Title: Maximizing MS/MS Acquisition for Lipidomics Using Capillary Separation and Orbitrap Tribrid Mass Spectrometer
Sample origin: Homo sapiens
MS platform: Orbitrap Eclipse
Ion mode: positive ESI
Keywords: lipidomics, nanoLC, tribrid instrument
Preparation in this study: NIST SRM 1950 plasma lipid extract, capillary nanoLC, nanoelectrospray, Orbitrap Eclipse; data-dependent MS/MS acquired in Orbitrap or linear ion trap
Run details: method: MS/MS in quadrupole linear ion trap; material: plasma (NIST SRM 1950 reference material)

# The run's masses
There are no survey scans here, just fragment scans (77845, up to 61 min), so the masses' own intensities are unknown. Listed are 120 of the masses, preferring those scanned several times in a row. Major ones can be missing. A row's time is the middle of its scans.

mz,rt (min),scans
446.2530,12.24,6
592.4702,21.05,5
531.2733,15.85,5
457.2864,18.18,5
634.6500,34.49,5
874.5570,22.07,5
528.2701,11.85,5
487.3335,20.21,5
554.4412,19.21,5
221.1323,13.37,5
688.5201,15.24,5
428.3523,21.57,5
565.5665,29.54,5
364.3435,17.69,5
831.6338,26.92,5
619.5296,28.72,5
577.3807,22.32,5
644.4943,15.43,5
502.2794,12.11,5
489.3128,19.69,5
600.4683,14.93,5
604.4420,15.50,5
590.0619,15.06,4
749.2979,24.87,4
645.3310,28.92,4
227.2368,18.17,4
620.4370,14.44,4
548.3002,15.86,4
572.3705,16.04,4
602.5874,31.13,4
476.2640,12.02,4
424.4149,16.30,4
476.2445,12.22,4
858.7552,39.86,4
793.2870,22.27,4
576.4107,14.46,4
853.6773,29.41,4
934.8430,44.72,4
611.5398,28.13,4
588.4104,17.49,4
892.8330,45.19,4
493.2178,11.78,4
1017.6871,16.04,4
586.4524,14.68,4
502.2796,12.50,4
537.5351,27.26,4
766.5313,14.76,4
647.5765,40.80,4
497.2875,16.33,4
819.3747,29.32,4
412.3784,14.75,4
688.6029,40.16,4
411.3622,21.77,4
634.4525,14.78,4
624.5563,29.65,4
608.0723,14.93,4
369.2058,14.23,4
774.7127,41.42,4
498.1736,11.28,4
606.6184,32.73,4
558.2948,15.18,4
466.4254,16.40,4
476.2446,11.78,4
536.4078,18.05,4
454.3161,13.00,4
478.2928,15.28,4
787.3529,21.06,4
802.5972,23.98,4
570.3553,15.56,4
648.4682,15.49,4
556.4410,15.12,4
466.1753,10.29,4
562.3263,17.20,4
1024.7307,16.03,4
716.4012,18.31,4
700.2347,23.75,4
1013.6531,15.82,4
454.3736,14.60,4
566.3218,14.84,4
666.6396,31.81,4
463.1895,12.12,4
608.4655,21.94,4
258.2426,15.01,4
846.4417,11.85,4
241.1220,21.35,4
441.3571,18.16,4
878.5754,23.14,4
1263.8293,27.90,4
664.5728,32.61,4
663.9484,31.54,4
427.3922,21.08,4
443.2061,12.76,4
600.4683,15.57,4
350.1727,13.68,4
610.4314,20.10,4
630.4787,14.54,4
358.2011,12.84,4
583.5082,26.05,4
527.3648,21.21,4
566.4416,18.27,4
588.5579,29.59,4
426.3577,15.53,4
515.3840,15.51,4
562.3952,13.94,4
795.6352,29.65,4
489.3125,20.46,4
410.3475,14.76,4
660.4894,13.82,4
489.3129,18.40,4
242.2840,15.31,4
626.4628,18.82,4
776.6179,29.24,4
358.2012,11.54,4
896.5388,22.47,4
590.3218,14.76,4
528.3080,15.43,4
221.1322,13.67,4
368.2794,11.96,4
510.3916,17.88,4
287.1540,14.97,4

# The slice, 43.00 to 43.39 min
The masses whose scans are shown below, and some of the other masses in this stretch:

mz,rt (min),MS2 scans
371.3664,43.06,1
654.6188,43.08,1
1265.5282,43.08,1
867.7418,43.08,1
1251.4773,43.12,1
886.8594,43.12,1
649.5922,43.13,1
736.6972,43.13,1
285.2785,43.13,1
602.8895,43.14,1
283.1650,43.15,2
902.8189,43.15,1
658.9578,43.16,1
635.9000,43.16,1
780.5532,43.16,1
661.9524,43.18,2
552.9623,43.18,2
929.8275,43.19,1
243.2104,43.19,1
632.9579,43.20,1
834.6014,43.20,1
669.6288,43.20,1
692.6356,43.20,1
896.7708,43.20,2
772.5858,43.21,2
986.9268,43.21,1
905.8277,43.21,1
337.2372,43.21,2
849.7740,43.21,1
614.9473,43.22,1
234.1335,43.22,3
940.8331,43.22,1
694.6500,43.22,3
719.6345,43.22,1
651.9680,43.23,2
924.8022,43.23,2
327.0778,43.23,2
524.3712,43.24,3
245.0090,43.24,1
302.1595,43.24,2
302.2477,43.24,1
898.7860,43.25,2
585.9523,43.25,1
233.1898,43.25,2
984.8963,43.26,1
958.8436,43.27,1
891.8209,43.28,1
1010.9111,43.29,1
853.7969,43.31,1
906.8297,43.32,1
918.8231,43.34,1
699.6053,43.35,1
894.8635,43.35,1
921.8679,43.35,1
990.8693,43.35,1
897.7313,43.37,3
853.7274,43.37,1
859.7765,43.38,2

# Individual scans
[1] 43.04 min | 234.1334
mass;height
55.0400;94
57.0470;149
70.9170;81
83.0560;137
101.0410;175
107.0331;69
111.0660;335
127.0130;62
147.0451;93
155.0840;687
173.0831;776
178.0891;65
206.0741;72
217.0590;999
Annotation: Ion formula probably C10H20NO5+. Some main peaks are unassigned, so the spectrum may be mixed.

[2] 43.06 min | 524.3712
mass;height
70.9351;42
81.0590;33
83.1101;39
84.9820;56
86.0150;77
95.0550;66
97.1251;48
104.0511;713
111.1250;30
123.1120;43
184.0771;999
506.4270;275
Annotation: Ion formula C26H55NO7P+; adduct and structure open.

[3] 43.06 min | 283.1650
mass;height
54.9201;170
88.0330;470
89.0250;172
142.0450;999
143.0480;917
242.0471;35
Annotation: Ion formula probably C14H23N2O4+. This scan alone may not settle the call. Some main peaks are unassigned, so the spectrum may be mixed.

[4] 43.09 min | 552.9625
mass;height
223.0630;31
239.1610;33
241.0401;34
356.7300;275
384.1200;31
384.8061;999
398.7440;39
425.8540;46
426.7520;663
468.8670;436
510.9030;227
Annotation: Likely inorganic or metal-containing ion. Confidence 0.65.

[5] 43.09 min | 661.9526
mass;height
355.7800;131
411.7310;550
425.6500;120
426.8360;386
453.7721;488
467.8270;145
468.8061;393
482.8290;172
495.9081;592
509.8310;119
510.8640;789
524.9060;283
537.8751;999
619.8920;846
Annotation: Likely inorganic or metal-containing ion. Confidence 0.65.

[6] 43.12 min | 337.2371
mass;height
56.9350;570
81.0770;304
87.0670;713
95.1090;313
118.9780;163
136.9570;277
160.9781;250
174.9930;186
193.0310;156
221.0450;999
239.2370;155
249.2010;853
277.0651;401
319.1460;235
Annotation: Ion formula probably C20H33O4+. Some main peaks are unassigned, so the spectrum may be mixed.

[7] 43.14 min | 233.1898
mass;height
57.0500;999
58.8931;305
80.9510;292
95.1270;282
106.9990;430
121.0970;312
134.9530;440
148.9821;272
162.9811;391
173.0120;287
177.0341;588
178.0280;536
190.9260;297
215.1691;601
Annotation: Ion formula probably C16H25O+. Some main peaks are unassigned, so the spectrum may be mixed.

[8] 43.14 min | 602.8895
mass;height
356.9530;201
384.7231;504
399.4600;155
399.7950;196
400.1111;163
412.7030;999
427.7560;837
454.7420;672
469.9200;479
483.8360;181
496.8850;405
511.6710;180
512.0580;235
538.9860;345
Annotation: Likely inorganic or metal-containing ion. Confidence 0.65.

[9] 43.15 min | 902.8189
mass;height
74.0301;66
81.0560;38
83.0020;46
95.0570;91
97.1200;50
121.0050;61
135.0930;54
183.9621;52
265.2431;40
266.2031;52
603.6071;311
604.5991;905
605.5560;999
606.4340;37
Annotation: Ion formula probably C57H108NO6+. Confidence 0.74.
Peak formulas, by exact mass: m/z 603.6071 C41H79O2+; m/z 604.5991 C40H78NO2+

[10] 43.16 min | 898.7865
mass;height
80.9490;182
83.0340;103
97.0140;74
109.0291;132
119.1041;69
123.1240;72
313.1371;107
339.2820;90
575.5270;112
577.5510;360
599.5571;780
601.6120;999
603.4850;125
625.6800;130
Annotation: Ion formula C57H104NO6+; adduct and structure open. Confidence 0.91. Class: Glycerolipids.
Peak formulas, by exact mass: m/z 109.0291 C6H5O2+; m/z 575.5270 C37H69NO3+•; m/z 599.5571 C37H75O5+; m/z 603.4850 C37H65NO5+•

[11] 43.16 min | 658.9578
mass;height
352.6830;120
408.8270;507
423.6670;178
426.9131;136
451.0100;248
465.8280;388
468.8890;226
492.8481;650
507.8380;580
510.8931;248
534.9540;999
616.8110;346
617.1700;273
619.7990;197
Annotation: Likely inorganic or metal-containing ion. Confidence 0.65.

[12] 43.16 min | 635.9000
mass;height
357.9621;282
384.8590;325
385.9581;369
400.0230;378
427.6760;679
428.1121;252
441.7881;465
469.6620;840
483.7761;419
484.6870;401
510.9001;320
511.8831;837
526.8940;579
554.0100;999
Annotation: Likely inorganic or metal-containing ion. Confidence 0.65.

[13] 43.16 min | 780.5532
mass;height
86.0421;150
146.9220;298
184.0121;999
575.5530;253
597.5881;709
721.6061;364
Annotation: Ion formula probably C42H80NNaO8P+. Another ion of the same compound would help confirm this.

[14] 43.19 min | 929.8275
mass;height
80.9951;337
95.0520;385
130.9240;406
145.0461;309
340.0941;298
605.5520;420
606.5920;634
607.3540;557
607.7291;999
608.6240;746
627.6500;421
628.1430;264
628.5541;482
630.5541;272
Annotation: Ion formula probably C58H109N2O6+. Another ion of the same compound would help confirm this.

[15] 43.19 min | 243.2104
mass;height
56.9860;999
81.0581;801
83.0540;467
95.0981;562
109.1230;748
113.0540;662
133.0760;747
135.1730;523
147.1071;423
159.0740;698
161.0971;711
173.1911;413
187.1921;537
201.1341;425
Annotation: No confident match or formula.

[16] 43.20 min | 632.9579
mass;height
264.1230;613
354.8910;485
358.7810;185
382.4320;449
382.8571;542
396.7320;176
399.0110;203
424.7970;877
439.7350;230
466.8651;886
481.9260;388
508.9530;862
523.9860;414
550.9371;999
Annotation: Likely inorganic or metal-containing ion. Confidence 0.65.

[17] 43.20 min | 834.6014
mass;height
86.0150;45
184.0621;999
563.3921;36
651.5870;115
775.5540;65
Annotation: Ion formula probably C48H85NO8P+.

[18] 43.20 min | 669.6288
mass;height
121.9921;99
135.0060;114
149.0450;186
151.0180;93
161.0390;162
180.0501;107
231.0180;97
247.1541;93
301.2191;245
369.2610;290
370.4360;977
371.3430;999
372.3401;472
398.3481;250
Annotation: No confident match or formula.

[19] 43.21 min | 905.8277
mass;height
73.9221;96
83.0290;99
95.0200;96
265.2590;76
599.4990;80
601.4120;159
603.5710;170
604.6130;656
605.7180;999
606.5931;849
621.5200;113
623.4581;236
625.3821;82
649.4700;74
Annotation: Ion formula probably C56H109N2O6+. Another ion of the same compound would help confirm this. Confidence 0.77.
Peak formulas, by exact mass: m/z 599.4990 C34H67N2O6+; m/z 603.5710 C40H75O3+; m/z 621.5200 C37H69N2O5+

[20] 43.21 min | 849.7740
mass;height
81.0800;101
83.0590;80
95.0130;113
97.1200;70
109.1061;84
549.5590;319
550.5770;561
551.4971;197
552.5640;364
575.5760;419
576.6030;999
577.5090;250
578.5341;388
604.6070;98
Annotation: Ion formula probably C53H102NO6+. What was isolated is the M+1 isotope of that ion.

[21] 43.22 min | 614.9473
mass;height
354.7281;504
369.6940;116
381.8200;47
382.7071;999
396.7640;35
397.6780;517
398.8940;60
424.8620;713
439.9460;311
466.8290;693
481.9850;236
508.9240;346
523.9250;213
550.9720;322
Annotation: Likely inorganic or metal-containing ion. Confidence 0.65.

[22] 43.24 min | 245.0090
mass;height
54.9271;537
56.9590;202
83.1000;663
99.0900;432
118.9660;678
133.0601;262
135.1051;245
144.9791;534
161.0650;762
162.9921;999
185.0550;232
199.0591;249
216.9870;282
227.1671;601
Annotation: Unknown.

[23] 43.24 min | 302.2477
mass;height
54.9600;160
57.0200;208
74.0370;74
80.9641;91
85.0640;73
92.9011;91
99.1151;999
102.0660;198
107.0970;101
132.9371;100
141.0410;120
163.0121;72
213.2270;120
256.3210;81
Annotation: Ion formula probably C20H32NO+. Some main peaks are unassigned, so the spectrum may be mixed.

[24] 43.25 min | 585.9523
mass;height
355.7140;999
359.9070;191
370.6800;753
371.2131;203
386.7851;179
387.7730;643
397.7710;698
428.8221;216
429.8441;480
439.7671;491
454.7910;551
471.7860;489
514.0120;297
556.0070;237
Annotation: Likely inorganic or metal-containing ion. Confidence 0.65.

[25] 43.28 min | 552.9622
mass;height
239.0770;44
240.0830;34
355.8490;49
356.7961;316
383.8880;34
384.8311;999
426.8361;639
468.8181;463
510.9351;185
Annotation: Likely inorganic or metal-containing ion. Confidence 0.65.

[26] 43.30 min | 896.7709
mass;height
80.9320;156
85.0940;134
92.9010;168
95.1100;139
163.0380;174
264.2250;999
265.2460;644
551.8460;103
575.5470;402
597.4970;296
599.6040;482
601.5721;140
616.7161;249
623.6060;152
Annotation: Ion formula probably C57H102NO6+. Some main peaks are unassigned, so the spectrum may be mixed.

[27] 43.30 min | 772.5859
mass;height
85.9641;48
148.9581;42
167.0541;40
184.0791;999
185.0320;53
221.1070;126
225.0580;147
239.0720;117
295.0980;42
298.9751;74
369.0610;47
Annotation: Ion formula probably C43H83NO8P+. Some main peaks are unassigned, so the spectrum may be mixed.

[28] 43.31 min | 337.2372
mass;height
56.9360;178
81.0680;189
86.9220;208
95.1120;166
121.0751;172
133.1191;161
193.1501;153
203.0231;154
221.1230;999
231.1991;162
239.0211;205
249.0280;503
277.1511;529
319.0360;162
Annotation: Ion formula probably C20H33O4+. Some main peaks are unassigned, so the spectrum may be mixed.

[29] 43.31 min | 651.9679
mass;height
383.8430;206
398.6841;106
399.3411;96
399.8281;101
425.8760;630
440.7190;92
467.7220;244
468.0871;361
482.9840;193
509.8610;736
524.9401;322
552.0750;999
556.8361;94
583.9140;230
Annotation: Likely inorganic or metal-containing ion. Confidence 0.65.

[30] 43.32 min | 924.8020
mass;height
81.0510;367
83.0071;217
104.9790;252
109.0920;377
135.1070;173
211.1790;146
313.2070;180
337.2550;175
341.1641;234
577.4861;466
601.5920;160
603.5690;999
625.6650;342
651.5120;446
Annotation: Ion formula probably C59H106NO6+.

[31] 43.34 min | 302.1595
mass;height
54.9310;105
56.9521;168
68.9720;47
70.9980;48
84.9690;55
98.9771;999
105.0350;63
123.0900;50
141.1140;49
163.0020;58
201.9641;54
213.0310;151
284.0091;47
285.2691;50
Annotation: Ion formula C14H24NO6+; adduct and structure open. This scan alone may not settle the call. Some main peaks are unassigned, so the spectrum may be mixed.

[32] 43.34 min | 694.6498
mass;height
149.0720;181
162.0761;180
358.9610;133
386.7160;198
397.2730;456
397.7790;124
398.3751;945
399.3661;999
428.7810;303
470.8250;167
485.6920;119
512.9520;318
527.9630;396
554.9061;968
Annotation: Ion formula probably C47H84NO2+. Some main peaks are unassigned, so the spectrum may be mixed.

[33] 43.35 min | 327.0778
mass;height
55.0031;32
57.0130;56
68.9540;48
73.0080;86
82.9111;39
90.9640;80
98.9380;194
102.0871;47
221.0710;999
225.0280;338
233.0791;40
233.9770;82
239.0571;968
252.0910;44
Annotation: Tentative formulas, best first: C17H12FN2O4+ 0.16.

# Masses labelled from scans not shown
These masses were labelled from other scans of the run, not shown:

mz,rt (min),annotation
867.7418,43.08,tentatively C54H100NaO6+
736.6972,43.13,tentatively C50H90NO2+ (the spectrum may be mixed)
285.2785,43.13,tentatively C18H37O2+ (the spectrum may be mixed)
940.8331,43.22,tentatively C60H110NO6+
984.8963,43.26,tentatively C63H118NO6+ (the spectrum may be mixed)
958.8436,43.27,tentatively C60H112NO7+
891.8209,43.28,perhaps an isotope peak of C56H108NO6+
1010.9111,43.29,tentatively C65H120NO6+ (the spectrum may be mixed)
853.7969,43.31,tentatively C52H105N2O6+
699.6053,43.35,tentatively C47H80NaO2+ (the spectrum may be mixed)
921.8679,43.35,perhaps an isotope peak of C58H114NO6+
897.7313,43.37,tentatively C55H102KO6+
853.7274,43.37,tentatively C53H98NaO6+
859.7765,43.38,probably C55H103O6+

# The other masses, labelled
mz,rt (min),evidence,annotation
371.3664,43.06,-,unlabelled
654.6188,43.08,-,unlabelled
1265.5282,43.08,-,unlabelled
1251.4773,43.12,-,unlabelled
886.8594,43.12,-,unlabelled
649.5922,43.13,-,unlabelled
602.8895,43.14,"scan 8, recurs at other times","probably an inorganic or metal-containing ion (perhaps background, or a peak's tail)"
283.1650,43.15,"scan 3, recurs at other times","tentatively C14H23N2O4+ (the spectrum may be mixed) (perhaps background, or a peak's tail)"
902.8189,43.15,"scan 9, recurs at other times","tentatively C57H108NO6+ (perhaps background, or a peak's tail)"
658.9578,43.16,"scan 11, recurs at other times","probably an inorganic or metal-containing ion (perhaps background, or a peak's tail)"
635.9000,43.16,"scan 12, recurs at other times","probably an inorganic or metal-containing ion (perhaps background, or a peak's tail)"
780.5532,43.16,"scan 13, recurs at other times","tentatively C42H80NNaO8P+ (perhaps background, or a peak's tail)"
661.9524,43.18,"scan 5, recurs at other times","probably an inorganic or metal-containing ion (perhaps background, or a peak's tail)"
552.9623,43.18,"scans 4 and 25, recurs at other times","probably an inorganic or metal-containing ion (perhaps background, or a peak's tail)"
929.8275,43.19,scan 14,tentatively C58H109N2O6+
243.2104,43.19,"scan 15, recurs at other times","unlabelled (perhaps background, or a peak's tail)"
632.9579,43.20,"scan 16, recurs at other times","probably an inorganic or metal-containing ion (perhaps background, or a peak's tail)"
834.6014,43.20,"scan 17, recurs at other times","tentatively C48H85NO8P+ (perhaps background, or a peak's tail)"
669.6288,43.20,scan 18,unlabelled
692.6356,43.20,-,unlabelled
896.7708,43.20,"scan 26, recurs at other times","tentatively C57H102NO6+ (the spectrum may be mixed) (perhaps background, or a peak's tail)"
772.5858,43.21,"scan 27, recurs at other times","tentatively C43H83NO8P+ (the spectrum may be mixed) (perhaps background, or a peak's tail)"
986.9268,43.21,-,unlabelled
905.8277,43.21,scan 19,tentatively C56H109N2O6+
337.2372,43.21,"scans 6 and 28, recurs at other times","tentatively C20H33O4+ (the spectrum may be mixed) (perhaps background, or a peak's tail)"
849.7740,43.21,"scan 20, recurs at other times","perhaps an isotope peak of C53H102NO6+ (perhaps background, or a peak's tail)"
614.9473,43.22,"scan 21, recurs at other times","probably an inorganic or metal-containing ion (perhaps background, or a peak's tail)"
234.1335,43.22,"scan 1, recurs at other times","tentatively C10H20NO5+ (the spectrum may be mixed) (perhaps background, or a peak's tail)"
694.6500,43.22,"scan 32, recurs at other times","tentatively C47H84NO2+ (the spectrum may be mixed) (perhaps background, or a peak's tail)"
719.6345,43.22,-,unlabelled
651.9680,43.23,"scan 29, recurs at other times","probably an inorganic or metal-containing ion (perhaps background, or a peak's tail)"
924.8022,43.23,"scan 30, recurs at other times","tentatively C59H106NO6+ (perhaps background, or a peak's tail)"
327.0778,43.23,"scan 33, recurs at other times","unlabelled (perhaps background, or a peak's tail)"
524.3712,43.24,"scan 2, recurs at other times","probably C26H55NO7P+ (perhaps background, or a peak's tail)"
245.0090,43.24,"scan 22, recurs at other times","unlabelled (perhaps background, or a peak's tail)"
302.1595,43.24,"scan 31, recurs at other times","probably C14H24NO6+ (the spectrum may be mixed) (perhaps background, or a peak's tail)"
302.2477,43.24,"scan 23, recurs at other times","tentatively C20H32NO+ (the spectrum may be mixed) (perhaps background, or a peak's tail)"
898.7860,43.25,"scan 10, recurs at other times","C57H104NO6+ (perhaps background, or a peak's tail)"
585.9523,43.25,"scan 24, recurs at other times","probably an inorganic or metal-containing ion (perhaps background, or a peak's tail)"
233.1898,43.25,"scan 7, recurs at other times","tentatively C16H25O+ (the spectrum may be mixed) (perhaps background, or a peak's tail)"
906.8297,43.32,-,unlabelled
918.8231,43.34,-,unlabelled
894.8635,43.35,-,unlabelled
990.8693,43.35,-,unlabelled